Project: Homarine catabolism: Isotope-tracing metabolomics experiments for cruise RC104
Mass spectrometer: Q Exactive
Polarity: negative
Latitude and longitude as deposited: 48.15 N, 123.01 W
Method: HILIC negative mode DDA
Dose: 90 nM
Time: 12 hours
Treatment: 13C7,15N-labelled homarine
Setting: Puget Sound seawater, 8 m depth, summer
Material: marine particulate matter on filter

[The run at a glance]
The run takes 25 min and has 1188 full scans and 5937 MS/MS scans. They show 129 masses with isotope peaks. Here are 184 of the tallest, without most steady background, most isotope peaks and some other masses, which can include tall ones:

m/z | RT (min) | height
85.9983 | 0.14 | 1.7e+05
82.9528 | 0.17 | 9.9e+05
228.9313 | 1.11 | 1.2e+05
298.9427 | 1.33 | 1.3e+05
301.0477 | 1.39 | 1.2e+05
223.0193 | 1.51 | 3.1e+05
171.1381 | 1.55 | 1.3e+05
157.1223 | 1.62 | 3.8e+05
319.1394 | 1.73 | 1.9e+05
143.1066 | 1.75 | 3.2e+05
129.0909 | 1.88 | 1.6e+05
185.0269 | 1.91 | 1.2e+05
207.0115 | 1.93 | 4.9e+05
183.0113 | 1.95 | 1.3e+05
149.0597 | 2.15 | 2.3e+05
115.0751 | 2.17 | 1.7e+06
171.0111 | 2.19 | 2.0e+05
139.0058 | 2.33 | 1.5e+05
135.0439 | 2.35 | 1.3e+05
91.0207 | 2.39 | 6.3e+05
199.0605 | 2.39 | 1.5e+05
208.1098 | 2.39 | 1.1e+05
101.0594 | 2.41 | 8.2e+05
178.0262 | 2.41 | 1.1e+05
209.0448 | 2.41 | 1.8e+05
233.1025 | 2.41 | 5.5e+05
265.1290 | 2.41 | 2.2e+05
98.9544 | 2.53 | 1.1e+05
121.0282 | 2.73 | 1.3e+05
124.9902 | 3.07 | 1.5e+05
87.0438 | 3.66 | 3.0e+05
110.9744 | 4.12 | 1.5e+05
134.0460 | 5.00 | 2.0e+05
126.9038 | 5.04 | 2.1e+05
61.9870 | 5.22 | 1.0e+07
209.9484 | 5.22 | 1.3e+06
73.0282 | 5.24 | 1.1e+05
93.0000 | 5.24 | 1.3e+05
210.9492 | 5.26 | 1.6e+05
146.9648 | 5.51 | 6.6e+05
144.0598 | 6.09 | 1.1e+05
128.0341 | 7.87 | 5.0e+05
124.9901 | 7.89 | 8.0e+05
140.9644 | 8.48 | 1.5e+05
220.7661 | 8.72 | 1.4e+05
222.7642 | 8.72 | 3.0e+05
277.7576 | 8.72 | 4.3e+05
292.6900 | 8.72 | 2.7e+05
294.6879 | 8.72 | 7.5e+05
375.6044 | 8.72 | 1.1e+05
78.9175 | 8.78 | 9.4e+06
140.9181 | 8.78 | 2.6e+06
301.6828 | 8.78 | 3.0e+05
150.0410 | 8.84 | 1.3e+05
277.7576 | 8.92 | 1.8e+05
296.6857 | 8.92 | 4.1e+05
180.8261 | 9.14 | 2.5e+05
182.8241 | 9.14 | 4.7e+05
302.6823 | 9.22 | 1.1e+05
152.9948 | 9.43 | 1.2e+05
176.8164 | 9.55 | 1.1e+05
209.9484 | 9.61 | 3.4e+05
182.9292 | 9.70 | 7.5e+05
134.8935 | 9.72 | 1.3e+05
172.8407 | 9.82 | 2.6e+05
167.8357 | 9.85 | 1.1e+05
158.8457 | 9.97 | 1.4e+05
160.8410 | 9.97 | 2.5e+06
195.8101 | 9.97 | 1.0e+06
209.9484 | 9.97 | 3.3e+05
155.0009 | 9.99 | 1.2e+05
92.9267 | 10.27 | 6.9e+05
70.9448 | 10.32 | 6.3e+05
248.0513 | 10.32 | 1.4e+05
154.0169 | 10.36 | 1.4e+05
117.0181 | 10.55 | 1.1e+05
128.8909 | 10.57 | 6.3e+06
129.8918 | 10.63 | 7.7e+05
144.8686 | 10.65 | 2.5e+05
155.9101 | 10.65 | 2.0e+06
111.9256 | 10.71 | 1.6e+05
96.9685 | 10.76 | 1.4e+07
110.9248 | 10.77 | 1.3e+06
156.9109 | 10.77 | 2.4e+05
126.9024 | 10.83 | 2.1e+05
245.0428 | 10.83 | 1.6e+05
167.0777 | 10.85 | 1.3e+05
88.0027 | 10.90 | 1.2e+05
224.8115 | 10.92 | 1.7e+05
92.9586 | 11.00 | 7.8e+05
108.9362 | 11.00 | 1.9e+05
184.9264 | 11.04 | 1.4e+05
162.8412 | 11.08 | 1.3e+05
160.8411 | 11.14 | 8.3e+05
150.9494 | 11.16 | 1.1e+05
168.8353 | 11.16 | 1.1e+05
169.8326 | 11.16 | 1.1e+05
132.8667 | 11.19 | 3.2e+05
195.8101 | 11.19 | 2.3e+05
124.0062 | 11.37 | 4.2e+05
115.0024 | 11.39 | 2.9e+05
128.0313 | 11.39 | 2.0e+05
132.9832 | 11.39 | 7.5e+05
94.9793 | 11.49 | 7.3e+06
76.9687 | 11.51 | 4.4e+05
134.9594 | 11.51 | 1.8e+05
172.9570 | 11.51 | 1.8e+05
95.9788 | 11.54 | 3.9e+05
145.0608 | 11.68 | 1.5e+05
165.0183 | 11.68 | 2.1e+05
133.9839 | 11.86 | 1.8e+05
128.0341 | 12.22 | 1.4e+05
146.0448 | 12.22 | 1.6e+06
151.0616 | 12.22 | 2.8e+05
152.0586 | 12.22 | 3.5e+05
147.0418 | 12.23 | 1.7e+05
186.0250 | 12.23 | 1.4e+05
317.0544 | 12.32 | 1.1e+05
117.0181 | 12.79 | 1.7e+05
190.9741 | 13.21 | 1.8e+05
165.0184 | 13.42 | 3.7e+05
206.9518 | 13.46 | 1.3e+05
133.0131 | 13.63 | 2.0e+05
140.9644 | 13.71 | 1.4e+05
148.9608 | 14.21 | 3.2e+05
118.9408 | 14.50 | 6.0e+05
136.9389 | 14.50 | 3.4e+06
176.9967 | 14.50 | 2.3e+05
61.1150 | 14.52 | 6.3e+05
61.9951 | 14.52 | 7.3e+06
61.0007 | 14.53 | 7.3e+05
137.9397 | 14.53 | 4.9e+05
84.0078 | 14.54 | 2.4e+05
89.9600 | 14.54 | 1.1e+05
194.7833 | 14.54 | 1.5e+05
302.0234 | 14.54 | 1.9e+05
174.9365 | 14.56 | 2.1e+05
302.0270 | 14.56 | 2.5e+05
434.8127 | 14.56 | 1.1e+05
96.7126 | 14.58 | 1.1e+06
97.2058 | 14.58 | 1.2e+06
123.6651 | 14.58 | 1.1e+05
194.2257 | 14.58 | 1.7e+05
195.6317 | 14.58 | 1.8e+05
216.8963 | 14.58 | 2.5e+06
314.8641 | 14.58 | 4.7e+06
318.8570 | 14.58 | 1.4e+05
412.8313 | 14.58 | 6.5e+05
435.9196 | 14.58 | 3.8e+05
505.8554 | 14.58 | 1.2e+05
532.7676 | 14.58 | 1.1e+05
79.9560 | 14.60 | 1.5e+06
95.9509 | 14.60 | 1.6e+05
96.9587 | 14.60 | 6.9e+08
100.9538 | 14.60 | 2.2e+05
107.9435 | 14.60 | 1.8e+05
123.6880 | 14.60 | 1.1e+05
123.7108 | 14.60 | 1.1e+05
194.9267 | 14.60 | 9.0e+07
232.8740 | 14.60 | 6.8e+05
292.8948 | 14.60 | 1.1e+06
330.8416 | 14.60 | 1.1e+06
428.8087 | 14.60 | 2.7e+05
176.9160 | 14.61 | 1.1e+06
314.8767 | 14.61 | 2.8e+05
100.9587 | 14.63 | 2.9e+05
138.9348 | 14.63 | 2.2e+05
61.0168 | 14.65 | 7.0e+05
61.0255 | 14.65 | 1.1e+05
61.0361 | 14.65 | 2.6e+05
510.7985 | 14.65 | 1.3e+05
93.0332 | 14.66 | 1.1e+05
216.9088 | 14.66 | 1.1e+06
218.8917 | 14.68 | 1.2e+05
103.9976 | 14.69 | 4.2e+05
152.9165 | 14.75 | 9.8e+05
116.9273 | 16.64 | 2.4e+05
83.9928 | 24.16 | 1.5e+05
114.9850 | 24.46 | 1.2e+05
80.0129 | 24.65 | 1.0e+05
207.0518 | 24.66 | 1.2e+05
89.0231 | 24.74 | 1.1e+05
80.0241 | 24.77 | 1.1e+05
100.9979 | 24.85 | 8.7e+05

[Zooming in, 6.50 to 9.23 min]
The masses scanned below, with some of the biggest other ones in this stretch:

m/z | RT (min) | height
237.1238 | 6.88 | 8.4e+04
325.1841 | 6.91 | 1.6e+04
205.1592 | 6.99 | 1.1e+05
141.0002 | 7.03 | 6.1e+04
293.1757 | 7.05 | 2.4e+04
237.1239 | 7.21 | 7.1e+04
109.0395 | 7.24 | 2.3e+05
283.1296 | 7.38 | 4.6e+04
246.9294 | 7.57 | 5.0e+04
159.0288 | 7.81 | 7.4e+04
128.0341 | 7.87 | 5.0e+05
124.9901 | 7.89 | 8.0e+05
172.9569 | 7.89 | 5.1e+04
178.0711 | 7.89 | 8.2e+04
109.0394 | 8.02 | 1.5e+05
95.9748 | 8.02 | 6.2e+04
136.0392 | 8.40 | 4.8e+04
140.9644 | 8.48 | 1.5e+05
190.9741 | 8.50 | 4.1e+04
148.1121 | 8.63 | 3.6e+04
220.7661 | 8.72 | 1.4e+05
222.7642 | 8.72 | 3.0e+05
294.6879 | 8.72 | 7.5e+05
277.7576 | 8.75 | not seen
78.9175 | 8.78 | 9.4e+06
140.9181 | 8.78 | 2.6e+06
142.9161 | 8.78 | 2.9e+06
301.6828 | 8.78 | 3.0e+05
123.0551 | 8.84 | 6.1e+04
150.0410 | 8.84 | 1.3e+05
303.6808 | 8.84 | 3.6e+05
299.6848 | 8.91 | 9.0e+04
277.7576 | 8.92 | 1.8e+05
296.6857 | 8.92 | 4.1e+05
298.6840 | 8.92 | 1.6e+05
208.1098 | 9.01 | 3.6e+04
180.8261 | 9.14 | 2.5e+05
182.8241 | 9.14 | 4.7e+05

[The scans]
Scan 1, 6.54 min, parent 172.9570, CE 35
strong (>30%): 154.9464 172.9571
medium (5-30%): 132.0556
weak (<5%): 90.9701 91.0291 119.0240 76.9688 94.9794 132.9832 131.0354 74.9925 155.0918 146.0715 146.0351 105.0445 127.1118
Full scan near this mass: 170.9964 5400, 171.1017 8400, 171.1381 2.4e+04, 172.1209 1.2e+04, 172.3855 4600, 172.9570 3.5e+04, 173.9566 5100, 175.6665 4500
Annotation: Reads as inorganic or metal-containing ion. A better scan would help confirm this.

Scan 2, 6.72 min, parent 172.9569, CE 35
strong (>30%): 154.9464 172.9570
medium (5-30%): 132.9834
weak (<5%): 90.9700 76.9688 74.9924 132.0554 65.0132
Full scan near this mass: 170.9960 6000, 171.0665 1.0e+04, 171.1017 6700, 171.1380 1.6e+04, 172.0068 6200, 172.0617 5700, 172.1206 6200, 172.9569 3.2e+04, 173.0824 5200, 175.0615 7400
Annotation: Neutral losses: H2O to 154.9464. Ranked ion formulas (unconfirmed): C7H3Cl2O-, score 0.30. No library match.

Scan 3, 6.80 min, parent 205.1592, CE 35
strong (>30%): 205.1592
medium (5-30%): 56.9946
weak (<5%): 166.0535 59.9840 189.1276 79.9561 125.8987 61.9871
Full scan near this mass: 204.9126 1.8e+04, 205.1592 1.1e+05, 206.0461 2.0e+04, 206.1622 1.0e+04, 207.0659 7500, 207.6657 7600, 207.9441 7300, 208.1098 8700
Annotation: Ion formula probably C14H21O-. A better scan would help confirm this.

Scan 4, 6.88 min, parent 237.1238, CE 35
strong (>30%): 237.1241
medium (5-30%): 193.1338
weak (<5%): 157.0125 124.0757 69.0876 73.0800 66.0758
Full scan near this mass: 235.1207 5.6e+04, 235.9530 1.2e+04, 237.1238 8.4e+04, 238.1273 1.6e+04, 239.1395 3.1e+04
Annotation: Neutral losses: CO2 to 193.1338. Ion formula probably C12H17N2O3-. A better scan would help confirm this.

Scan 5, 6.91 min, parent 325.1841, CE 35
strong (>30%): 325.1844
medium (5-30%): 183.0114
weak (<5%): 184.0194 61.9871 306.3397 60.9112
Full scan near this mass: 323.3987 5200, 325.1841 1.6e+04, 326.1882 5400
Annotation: Ion formula probably C18H29O3S-.

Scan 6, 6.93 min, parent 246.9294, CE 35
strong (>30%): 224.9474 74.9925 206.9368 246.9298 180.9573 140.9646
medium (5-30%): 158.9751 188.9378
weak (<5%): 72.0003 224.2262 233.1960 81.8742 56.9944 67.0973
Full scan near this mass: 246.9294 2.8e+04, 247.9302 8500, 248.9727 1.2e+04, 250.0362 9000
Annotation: Reads as inorganic or metal-containing ion.

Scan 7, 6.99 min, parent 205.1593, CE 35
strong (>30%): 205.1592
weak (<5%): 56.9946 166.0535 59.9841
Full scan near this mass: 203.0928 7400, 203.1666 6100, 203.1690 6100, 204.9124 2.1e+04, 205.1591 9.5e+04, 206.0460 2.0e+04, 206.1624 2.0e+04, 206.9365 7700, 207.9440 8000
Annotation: Ion formula probably C14H21O-. A better scan would help confirm this.

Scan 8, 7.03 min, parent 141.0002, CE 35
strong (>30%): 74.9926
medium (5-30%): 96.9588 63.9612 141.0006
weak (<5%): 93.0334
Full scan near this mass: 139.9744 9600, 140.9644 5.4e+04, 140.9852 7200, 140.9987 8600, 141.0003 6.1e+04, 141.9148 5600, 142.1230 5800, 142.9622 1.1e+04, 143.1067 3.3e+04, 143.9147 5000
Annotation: Reads as inorganic or metal-containing ion. A better scan would help confirm this. The spectrum may be mixed.

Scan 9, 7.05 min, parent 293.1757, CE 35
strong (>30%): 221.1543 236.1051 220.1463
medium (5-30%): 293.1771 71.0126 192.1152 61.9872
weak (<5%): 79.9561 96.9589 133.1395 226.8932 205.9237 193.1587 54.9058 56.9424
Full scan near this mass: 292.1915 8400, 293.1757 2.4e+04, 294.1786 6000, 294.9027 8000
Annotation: Ion formula C17H25O4-; adduct and structure open. A better scan would help confirm this.

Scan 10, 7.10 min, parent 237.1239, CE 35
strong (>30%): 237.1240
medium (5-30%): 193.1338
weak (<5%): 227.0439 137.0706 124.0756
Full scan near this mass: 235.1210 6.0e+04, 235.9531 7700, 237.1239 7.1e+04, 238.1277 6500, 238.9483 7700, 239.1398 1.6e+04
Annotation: Neutral losses: CO2 to 193.1338. Ion formula C12H17N2O3-; adduct and structure open. A better scan would help confirm this.

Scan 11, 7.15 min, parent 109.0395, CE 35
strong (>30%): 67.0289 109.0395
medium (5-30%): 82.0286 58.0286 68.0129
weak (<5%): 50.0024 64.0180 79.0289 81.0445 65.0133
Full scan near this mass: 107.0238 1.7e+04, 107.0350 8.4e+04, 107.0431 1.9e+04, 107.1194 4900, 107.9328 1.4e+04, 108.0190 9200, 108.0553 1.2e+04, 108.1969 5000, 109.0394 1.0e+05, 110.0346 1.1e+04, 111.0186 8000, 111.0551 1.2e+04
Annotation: Neutral losses: HCN to 82.0286, C2H2O to 67.0289. Formula: undetermined. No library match.

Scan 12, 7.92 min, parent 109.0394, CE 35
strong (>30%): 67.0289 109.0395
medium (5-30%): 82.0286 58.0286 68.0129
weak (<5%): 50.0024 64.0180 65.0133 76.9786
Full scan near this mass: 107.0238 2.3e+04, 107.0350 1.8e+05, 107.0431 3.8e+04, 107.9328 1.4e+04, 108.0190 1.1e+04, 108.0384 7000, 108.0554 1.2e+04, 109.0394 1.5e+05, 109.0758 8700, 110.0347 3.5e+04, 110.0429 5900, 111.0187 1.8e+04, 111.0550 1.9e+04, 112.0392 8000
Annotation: Neutral losses: HCN to 82.0286, C2H2O to 67.0289. Formula: undetermined. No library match.

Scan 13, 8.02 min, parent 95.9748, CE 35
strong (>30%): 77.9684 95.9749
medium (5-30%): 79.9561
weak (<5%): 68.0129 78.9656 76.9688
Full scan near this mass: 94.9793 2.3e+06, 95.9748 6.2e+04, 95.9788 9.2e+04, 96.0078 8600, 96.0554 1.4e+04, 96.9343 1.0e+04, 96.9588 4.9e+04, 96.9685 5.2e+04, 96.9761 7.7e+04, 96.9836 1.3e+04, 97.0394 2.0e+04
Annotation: Reads as inorganic or metal-containing ion. The spectrum may be mixed.

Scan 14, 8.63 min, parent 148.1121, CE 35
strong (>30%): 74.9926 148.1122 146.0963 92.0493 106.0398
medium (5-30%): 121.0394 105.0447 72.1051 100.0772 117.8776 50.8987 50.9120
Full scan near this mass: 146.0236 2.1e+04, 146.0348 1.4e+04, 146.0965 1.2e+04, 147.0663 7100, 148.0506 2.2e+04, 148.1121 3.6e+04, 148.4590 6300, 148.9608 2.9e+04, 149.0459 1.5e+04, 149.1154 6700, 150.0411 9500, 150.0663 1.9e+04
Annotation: Neutral losses: C4H8 to 92.0493. Formula: undetermined. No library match.

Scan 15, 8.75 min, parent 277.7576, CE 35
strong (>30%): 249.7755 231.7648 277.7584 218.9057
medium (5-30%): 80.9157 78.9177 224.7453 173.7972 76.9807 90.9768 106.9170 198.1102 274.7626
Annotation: Reads as inorganic or metal-containing ion.

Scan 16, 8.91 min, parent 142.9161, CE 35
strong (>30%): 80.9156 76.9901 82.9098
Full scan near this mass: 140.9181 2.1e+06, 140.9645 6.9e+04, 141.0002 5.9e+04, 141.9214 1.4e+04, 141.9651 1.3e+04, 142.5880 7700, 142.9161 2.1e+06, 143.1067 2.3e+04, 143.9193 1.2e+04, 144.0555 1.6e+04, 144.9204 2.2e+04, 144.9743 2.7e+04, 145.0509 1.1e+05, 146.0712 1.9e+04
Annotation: Reads as inorganic or metal-containing ion. A better scan would help confirm this.

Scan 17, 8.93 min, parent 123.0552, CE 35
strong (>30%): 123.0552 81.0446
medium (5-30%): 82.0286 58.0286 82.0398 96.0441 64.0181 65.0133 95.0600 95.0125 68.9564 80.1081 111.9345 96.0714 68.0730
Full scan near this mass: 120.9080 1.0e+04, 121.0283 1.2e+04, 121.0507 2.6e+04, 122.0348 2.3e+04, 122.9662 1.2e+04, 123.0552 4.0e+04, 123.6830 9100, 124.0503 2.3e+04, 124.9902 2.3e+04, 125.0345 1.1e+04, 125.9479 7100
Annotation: Neutral losses: HCN to 96.0441, C2H2O to 81.0446. Formula: undetermined. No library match.

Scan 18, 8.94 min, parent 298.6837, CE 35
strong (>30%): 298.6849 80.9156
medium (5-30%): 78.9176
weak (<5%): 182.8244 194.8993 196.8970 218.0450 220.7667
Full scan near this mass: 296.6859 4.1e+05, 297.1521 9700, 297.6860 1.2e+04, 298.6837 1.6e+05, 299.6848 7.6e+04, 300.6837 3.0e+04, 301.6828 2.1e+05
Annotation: Reads as inorganic or metal-containing ion.

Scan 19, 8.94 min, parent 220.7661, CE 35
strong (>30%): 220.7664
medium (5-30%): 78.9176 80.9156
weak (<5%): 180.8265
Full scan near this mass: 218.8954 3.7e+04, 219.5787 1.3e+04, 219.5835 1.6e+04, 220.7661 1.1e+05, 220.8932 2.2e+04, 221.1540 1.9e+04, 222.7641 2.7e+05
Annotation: Reads as inorganic or metal-containing ion.

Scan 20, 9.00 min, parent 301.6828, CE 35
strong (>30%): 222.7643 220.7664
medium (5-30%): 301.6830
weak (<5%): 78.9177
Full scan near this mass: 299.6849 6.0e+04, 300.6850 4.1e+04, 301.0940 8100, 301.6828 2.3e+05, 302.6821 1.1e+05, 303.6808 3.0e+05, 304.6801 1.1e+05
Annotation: Reads as inorganic or metal-containing ion.

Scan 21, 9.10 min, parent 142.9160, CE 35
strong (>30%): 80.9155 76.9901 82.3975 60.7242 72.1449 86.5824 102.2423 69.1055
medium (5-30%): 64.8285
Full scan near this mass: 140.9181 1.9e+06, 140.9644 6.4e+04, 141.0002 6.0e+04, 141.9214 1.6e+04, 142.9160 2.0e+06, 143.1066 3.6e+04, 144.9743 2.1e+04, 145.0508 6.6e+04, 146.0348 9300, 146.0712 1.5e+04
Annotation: Reads as inorganic or metal-containing ion. A better scan would help confirm this.

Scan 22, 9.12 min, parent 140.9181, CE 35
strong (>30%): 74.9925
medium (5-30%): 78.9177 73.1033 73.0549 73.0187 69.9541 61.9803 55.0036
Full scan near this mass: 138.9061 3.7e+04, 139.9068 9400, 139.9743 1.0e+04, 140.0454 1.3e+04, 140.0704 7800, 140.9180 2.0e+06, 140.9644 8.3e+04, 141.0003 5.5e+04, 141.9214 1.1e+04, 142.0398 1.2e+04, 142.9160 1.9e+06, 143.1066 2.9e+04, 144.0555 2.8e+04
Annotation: Reads as inorganic or metal-containing ion. A better scan would help confirm this.

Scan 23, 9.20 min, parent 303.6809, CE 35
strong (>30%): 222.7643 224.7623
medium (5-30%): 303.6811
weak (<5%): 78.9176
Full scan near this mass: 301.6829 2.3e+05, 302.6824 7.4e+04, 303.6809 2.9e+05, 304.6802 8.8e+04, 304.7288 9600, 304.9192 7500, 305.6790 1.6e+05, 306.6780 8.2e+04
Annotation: Reads as inorganic or metal-containing ion.

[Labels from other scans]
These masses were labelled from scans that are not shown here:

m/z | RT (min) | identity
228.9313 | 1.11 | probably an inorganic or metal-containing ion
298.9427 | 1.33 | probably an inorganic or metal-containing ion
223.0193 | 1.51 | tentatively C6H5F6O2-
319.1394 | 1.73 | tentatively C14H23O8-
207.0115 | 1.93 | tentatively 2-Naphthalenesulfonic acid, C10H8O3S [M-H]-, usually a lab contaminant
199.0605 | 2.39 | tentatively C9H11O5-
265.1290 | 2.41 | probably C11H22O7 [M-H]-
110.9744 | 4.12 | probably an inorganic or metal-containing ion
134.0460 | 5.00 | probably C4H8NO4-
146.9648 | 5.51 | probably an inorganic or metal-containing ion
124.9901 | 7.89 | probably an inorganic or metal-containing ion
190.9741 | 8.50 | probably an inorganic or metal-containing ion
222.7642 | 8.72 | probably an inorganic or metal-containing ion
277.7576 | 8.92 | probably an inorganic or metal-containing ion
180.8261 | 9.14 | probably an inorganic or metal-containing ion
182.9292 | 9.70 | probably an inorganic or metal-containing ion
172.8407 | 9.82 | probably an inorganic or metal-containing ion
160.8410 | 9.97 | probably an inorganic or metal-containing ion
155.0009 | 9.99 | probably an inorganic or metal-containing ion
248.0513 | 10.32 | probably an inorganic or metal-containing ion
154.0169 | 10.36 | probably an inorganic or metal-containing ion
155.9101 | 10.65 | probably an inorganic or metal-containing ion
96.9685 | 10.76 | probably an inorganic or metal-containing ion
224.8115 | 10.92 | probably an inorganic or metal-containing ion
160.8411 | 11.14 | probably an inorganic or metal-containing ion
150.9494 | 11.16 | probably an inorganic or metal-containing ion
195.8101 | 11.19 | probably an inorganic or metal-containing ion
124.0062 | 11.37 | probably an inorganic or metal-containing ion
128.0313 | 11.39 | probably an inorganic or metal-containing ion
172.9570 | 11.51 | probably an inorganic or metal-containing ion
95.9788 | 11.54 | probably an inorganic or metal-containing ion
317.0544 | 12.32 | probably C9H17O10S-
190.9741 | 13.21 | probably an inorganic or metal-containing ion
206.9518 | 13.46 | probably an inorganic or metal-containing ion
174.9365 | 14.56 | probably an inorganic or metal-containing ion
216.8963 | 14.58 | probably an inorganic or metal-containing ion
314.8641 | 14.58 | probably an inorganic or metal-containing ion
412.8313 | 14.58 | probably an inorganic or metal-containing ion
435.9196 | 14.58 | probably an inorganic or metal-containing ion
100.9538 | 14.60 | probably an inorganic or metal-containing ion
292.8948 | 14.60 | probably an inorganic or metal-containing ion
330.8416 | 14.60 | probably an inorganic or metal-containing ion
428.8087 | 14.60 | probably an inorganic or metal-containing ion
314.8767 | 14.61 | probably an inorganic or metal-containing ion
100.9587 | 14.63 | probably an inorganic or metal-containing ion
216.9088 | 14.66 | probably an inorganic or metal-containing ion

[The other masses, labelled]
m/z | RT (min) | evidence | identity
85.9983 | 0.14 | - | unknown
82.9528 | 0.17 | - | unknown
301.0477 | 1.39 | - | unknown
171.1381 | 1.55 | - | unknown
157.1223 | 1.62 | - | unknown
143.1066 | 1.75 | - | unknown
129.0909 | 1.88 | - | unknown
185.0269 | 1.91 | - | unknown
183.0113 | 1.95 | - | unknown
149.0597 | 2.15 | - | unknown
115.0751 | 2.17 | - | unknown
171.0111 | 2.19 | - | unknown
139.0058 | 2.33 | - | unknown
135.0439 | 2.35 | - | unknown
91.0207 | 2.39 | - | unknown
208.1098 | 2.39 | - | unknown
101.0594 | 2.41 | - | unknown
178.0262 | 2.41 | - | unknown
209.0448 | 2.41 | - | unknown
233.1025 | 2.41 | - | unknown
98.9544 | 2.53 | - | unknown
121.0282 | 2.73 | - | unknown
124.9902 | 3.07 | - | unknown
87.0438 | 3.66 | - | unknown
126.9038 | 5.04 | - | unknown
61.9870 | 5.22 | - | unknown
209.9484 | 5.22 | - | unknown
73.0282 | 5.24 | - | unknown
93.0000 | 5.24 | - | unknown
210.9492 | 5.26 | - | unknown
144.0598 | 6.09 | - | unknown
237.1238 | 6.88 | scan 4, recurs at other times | tentatively C12H17N2O3- (perhaps background, or a peak's tail)
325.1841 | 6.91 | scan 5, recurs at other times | tentatively C18H29O3S- (perhaps background, or a peak's tail)
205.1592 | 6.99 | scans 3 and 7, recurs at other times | tentatively C14H21O- (perhaps background, or a peak's tail)
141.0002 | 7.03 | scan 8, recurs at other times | probably an inorganic or metal-containing ion (perhaps background, or a peak's tail)
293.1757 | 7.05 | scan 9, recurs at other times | probably C17H25O4- (perhaps background, or a peak's tail)
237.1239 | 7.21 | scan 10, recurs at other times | probably C12H17N2O3- (perhaps background, or a peak's tail)
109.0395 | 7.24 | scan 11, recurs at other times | unknown (perhaps background, or a peak's tail)
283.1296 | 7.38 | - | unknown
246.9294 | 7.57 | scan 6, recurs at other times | probably an inorganic or metal-containing ion (perhaps background, or a peak's tail)
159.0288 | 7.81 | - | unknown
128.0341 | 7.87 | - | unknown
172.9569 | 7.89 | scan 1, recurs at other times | probably an inorganic or metal-containing ion (perhaps background, or a peak's tail)
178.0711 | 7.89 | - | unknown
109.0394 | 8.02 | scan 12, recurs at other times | unknown (perhaps background, or a peak's tail)
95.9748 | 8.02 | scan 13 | probably an inorganic or metal-containing ion
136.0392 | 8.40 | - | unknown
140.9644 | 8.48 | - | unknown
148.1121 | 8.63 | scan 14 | unknown
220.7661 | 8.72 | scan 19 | probably an inorganic or metal-containing ion
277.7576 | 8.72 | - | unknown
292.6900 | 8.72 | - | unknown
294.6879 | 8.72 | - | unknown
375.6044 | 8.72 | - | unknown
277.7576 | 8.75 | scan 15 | probably an inorganic or metal-containing ion (not in the survey scan, so doubtful)
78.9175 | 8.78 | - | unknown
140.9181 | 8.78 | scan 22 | probably an inorganic or metal-containing ion
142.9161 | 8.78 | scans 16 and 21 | probably an inorganic or metal-containing ion
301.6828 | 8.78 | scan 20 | probably an inorganic or metal-containing ion
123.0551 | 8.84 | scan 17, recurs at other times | unknown (perhaps background, or a peak's tail)
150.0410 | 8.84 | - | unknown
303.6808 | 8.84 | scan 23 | probably an inorganic or metal-containing ion
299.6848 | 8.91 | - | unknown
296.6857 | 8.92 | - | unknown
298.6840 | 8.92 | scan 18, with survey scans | probably an isotope peak of 296.6857
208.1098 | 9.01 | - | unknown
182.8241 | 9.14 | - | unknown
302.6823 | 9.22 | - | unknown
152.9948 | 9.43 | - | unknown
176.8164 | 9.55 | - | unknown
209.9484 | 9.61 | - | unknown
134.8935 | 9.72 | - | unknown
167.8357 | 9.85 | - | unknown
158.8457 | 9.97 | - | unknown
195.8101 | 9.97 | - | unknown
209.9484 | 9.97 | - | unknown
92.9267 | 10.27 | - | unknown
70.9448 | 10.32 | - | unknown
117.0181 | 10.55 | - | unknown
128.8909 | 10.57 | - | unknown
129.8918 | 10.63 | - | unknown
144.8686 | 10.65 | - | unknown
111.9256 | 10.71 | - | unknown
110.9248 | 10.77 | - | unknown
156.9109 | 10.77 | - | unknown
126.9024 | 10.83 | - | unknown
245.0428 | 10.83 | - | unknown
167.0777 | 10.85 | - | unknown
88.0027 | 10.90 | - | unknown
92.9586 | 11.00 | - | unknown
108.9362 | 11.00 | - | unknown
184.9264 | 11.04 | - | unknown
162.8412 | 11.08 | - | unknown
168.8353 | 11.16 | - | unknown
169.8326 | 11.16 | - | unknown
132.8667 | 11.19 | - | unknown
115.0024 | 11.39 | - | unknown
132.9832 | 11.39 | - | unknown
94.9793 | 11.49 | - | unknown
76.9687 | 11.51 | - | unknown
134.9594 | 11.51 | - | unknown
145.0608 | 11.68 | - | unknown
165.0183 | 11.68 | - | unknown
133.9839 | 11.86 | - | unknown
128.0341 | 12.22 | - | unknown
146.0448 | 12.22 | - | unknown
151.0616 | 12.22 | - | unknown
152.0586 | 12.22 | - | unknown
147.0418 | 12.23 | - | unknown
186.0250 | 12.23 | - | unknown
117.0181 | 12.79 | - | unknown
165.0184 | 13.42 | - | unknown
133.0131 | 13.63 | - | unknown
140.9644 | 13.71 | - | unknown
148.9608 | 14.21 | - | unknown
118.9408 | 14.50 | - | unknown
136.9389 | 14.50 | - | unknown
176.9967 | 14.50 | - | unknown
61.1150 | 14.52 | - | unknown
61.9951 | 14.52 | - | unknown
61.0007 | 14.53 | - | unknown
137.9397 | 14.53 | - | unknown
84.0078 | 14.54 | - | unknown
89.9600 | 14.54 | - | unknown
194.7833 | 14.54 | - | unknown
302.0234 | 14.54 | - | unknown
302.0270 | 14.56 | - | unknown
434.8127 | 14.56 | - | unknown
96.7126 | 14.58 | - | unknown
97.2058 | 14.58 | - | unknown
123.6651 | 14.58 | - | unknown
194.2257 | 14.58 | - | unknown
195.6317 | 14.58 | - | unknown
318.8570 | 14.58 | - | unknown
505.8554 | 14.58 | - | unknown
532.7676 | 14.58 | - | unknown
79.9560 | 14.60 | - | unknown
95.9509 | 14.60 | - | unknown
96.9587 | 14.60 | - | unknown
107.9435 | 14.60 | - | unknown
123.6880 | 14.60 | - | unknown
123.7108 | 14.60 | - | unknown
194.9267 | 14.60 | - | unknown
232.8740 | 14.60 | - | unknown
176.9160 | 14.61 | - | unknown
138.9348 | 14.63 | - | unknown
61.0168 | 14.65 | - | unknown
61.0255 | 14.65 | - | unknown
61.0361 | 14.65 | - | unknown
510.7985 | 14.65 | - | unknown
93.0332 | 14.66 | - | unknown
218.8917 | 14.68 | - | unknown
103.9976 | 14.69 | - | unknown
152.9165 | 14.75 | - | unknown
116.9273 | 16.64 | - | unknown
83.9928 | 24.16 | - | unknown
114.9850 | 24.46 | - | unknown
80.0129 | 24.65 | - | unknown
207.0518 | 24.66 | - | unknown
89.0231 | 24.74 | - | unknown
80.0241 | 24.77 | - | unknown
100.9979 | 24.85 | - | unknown